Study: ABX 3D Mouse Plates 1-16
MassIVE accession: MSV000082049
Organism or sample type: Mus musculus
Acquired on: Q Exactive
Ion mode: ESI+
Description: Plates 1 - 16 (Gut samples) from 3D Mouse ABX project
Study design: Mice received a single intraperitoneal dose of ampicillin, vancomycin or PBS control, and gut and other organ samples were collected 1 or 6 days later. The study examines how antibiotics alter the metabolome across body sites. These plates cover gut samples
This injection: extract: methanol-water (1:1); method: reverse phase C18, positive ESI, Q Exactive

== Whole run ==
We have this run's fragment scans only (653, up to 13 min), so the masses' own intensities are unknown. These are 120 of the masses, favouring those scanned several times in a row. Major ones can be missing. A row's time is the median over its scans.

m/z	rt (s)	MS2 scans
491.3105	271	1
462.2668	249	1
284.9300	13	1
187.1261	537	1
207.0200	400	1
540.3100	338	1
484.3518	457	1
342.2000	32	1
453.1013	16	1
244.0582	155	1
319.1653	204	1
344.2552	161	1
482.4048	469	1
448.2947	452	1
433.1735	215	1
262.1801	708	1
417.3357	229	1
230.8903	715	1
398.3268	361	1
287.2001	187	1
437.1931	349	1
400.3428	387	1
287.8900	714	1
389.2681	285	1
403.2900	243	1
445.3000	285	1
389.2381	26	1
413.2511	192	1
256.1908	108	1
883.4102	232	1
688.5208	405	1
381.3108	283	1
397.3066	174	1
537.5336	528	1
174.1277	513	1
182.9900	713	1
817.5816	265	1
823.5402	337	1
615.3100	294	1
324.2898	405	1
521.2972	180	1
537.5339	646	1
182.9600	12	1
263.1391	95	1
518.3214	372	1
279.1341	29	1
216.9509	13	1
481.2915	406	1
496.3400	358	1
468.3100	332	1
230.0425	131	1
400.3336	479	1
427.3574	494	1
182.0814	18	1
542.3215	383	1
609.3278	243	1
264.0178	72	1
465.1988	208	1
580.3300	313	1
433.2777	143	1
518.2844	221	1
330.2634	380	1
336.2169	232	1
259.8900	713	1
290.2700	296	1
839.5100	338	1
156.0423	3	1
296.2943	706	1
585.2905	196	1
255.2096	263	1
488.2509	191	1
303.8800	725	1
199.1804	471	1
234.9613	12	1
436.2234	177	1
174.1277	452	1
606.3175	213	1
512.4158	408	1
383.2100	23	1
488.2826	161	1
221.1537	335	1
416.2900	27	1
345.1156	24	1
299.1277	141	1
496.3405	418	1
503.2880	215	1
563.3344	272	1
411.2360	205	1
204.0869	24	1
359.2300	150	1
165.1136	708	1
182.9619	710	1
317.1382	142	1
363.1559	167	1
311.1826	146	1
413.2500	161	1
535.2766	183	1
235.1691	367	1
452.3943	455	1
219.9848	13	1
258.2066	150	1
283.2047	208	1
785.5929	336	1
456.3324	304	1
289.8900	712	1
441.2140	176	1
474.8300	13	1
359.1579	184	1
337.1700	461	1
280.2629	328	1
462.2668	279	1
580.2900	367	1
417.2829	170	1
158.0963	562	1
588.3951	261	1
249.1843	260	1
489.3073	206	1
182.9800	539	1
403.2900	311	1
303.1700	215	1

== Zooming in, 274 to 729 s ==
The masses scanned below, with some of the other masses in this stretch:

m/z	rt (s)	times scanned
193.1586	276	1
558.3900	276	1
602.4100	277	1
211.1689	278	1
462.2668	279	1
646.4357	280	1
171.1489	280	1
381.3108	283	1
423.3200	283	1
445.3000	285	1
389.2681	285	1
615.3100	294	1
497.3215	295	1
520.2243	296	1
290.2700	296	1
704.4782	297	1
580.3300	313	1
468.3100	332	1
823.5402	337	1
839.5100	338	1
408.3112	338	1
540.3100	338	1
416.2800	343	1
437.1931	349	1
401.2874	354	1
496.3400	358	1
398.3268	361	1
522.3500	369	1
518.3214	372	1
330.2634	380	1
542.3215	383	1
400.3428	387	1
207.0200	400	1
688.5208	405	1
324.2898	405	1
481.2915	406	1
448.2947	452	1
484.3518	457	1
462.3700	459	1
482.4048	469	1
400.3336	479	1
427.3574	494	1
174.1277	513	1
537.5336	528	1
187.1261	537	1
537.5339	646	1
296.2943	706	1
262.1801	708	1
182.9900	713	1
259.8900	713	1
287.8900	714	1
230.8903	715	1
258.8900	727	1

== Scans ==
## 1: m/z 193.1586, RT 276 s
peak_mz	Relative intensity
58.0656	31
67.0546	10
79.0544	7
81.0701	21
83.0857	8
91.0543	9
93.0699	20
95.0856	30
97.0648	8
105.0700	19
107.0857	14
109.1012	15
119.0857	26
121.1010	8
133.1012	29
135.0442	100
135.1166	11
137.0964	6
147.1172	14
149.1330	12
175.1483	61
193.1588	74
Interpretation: C13H21O+; most likely C13H20O as [M+H]+. No structure assigned. Confidence 0.81.
Fragment ions: 67.0546: C5H7+; 79.0544: C6H7+; 81.0701: C6H9+; 83.0857: C6H11+; 91.0543: C7H7+; 93.0699: C7H9+; 95.0856: C7H11+ loss of C6H10O; 97.0648: C6H9O+ loss of C7H12; 105.0700: C8H9+ loss of C5H12O; 107.0857: C8H11+ loss of C5H10O; 109.1012: C8H13+ loss of C5H8O; 119.0857: C9H11+ loss of C4H10O; 121.1010: C9H13+ loss of C4H8O; 133.1012: C10H13+ loss of C3H8O; 135.1166: C10H15+ loss of C3H6O; 137.0964: C9H13O+ loss of C4H8; 147.1172: C11H15+ loss of C2H6O; 149.1330: C11H17+ loss of C2H4O; 175.1483: C13H19+ loss of H2O; 193.1588: C13H21O+ precursor

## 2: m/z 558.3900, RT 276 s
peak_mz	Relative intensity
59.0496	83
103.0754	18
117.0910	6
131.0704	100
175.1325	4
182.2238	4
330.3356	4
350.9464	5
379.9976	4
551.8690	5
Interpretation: Low-mass fragments fit 131.0704 C6H11O3+, 117.0910 C6H13O2+, 103.0754 C5H11O2+, 59.0496 C3H7O+. Ranked ion formulas (unconfirmed): C32H52N3O5+, score 0.42. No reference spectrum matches.

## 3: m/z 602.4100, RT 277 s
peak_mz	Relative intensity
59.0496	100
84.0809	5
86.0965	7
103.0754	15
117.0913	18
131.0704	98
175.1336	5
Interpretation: Low-mass fragments fit 131.0704 C6H11O3+, 117.0913 C6H13O2+, 103.0754 C5H11O2+, 86.0965 C5H12N+, 59.0496 C3H7O+. Formula: undetermined. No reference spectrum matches.

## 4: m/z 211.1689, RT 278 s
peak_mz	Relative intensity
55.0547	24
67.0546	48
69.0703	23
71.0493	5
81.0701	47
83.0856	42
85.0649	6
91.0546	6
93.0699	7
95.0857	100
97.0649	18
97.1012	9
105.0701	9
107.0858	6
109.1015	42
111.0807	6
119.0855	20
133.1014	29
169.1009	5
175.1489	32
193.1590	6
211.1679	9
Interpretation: Likely the lipid FA 13:1;O (C13H24O3, [M+H-H2O]+). Confidence 0.73.
Fragment ions: 55.0547: C4H7+; 67.0546: C5H7+; 69.0703: C5H9+; 71.0493: C4H7O+; 81.0701: C6H9+; 83.0856: C6H11+; 85.0649: C5H9O+; 91.0546: C7H7+; 93.0699: C7H9+; 95.0857: C7H11+; 97.0649: C6H9O+; 97.1012: C7H13+; 105.0701: C8H9+; 107.0858: C8H11+; 109.1015: C8H13+; 111.0807: C7H11O+; 133.1014: C10H13+; 175.1489: C13H19+ loss of 2 H2O; 193.1590: C13H21O+ loss of H2O; 211.1679: C13H23O2+ precursor

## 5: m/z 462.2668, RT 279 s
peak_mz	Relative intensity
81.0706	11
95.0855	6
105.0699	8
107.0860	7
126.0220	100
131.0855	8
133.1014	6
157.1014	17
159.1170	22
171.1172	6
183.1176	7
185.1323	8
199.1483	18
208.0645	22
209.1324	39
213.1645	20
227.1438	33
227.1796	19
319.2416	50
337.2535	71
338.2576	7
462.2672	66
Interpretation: Best ion formula, uncertain: C26H40NO4S+. Confidence 0.64.
Fragment ions: 81.0706: C6H9+; 95.0855: C7H11+; 105.0699: C8H9+; 107.0860: C8H11+; 126.0220: C2H8NO3S+; 131.0855: C10H11+; 133.1014: C10H13+; 157.1014: C12H13+; 159.1170: C12H15+; 171.1172: C13H15+; 183.1176: C14H15+; 185.1323: C14H17+; 199.1483: C15H19+; 208.0645: C7H14NO4S+; 209.1324: C16H17+; 213.1645: C16H21+; 227.1438: C16H19O+; 227.1796: C17H23+; 319.2416: C24H31+; 337.2535: C24H33O+; 462.2672: C26H40NO4S+ precursor

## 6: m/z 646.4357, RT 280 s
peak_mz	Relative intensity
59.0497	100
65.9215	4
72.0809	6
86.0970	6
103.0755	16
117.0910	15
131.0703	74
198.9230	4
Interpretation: Best ion formula, uncertain: C30H64NO13+. Confidence 0.72.
Fragment ions: 59.0497: C3H7O+; 103.0755: C5H11O2+; 117.0910: C6H13O2+; 131.0703: C6H11O3+

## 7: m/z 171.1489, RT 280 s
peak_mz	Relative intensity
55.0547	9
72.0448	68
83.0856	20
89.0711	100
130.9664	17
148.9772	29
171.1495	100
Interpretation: Tentatively 3-Cyclohexyl-1,1-dimethylurea, CN(C)C(=O)NC1CCCCC1 (C9H18N2O, [M+H]+). Confidence 0.57.
Fragment ions: 55.0547: C4H7+; 72.0448: C3H6NO+ loss of C6H13N; 83.0856: C6H11+ loss of C3H8N2O; 89.0711: C3H9N2O+ loss of C6H10; 171.1495: C9H19N2O+ precursor
Chance of each structure for C9H18N2O [M+H]+: 3-Cyclohexyl-1,1-dimethylurea, CN(C)C(=O)NC1CCCCC1 (0.57); none of these (0.43)

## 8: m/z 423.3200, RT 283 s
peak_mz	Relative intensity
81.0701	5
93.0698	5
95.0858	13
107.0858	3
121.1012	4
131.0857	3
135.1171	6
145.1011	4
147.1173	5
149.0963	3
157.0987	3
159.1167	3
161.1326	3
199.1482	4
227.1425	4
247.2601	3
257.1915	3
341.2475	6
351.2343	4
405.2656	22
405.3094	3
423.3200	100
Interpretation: C22H44N2NaO4+; most likely C22H44N2O4 as [M+Na]+. No structure assigned. Another ion of the same compound would help confirm this. Confidence 0.82.
Fragment ions: 81.0701: C6H9+; 93.0698: C7H9+; 95.0858: C7H11+; 107.0858: C8H11+; 121.1012: C9H13+; 131.0857: C10H11+; 135.1171: C10H15+; 145.1011: C11H13+; 147.1173: C11H15+; 149.0963: C10H13O+; 159.1167: C12H15+; 161.1326: C12H17+; 199.1482: C15H19+; 227.1425: C16H19O+; 405.3094: C22H42N2NaO3+ loss of H2O; 423.3200: C22H44N2NaO4+ precursor

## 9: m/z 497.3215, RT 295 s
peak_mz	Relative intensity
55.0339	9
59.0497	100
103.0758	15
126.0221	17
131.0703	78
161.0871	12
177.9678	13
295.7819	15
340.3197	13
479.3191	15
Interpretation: Low-mass fragments fit 131.0703 C6H11O3+, 103.0758 C5H11O2+, 59.0497 C3H7O+. Ranked ion formulas (unconfirmed): C26H45N2O7+, score 0.15. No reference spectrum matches.

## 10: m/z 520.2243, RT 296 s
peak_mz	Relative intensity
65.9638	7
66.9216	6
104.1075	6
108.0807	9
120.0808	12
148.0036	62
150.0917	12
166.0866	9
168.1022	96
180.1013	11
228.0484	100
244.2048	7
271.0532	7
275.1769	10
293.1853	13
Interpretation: Low-mass fragments fit 150.0917 C9H12NO+, 120.0808 C8H10N+, 108.0807 C7H10N+, 104.1075 C5H14NO+. Formula: undetermined. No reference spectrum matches.

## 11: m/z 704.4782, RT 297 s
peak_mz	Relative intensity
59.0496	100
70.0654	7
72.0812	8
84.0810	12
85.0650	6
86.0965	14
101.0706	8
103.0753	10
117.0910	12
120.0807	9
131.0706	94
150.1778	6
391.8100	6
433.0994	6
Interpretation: Ranked ion formulas (unconfirmed): C33H70NO14+, score 0.57. Assuming C33H70NO14+: assigned product ions: 131.0706 C6H11O3+, 117.0910 C6H13O2+, 103.0753 C5H11O2+, 85.0650 C5H9O+, 59.0496 C3H7O+. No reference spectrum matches.

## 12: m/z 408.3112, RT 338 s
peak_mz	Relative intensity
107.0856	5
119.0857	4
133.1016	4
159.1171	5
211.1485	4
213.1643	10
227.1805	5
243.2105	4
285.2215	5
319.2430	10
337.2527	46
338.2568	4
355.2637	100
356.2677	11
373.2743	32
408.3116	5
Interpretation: Tentatively 7alpha-hydroxy-3-oxo-5beta-cholan-24-oate, CC(CCC(=O)O)C1CCC2C3C(O)CC4CC(=O)CCC4(C)C3CCC12C or a related isomer (C24H38O4, [M+NH4]+). Confidence 0.68. Class: Steroids and steroid derivatives.
Fragment ions: 107.0856: C8H11+; 119.0857: C9H11+; 133.1016: C10H13+; 159.1171: C12H15+; 211.1485: C16H19+; 213.1643: C16H21+; 243.2105: C18H27+; 319.2430: C24H31+; 337.2527: C24H33O+; 355.2637: C24H35O2+ loss of 2 H2O + NH3; 373.2743: C24H37O3+ loss of H2O + NH3; 408.3116: C24H42NO4+ precursor

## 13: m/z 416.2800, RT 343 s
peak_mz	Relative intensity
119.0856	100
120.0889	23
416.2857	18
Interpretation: Best ion formula, uncertain: C25H38NO4+. Confidence 0.50.
Fragment ions: 119.0856: C9H11+

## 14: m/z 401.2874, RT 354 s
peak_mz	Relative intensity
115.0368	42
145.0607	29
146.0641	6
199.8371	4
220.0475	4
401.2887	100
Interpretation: Low-mass fragments fit 145.0607 C5H9N2O3+. Ranked ion formulas (unconfirmed): C18H37N6O4+, score 0.13. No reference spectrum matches.

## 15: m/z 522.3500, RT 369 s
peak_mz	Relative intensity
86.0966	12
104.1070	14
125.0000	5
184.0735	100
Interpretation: Low-mass fragments fit 104.1070 C5H14NO+, 86.0966 C5H12N+. Formula: undetermined. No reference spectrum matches.

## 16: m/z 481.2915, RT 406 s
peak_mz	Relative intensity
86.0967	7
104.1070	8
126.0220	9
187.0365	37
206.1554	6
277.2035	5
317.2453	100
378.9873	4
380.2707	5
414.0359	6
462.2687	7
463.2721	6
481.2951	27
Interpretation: Low-mass fragments fit 104.1070 C5H14NO+, 86.0967 C5H12N+. Formula: undetermined. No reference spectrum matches.

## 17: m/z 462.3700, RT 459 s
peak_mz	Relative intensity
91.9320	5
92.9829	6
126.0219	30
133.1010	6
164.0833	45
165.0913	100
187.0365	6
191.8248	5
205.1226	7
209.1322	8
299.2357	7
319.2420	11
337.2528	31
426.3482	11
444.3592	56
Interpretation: Precursor loses H2O to 444.3592, 2 H2O to 426.3482. Ranked ion formulas (unconfirmed): C25H53NO4P+, score 0.56; C27H48N3O3+, score 0.42. Top candidate: [M+H]+ of C25H52NO4P. Assuming C25H53NO4P+: fragments: 444.3592 C25H51NO3P+, 133.1010 C10H13+. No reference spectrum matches.

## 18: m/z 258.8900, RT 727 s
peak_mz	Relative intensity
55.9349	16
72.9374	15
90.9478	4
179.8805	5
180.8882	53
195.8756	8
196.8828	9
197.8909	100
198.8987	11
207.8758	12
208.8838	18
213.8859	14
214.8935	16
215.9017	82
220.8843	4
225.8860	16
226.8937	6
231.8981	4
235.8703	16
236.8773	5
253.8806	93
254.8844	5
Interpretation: Likely inorganic or metal-containing ion. Confidence 0.80.

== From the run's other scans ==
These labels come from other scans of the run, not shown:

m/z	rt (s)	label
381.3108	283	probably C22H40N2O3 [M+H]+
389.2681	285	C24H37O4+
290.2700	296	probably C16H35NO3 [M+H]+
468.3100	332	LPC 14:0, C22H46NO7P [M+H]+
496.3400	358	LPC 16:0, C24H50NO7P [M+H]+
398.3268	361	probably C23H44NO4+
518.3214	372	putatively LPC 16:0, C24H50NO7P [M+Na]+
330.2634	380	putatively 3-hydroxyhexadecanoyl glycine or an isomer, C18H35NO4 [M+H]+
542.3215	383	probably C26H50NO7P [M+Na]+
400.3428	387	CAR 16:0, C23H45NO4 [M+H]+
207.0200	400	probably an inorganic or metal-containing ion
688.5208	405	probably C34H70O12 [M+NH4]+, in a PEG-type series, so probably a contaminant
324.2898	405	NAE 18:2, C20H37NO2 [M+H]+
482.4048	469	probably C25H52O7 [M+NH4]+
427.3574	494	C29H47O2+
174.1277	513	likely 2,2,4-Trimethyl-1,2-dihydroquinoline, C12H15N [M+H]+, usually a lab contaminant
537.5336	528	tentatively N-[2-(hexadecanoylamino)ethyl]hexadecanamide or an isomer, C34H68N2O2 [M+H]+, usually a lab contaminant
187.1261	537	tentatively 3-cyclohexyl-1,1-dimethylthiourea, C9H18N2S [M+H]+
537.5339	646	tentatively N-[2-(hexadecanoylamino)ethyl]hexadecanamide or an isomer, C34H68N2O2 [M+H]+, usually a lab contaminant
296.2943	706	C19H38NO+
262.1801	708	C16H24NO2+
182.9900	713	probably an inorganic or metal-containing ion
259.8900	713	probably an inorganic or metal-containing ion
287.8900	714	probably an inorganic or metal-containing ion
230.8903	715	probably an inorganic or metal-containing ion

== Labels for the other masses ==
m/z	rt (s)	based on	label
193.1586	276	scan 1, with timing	probably [M+H-2H2O]+ of the molecule that gives 211.1689 (likely FA 13:1;O)
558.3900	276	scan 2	unknown
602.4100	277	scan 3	unknown
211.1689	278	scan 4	likely FA 13:1;O, C13H24O3 [M+H-H2O]+
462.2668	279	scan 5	tentatively C26H40NO4S+
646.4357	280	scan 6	tentatively C30H64NO13+
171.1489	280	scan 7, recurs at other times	tentatively 3-Cyclohexyl-1,1-dimethylurea, C9H18N2O [M+H]+ (perhaps background, or a peak's tail)
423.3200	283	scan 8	probably C22H44N2O4 [M+Na]+
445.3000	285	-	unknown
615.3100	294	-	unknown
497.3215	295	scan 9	unknown
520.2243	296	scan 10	unknown
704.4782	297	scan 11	unknown
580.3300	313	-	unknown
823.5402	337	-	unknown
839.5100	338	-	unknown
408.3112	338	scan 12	tentatively 7alpha-hydroxy-3-oxo-5beta-cholan-24-oate or an isomer, C24H38O4 [M+NH4]+
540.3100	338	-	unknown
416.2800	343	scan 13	tentatively C25H38NO4+
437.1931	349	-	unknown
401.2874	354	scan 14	unknown
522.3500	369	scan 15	unknown
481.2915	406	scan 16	unknown
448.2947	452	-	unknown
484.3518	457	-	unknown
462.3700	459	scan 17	unknown
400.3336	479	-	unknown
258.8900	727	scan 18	probably an inorganic or metal-containing ion

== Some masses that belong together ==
- At 278 s, 2 masses probably come from one molecule, likely FA 13:1;O (C13H24O3): 211.1689 [M+H-H2O]+ and 193.1586 [M+H-2H2O]+.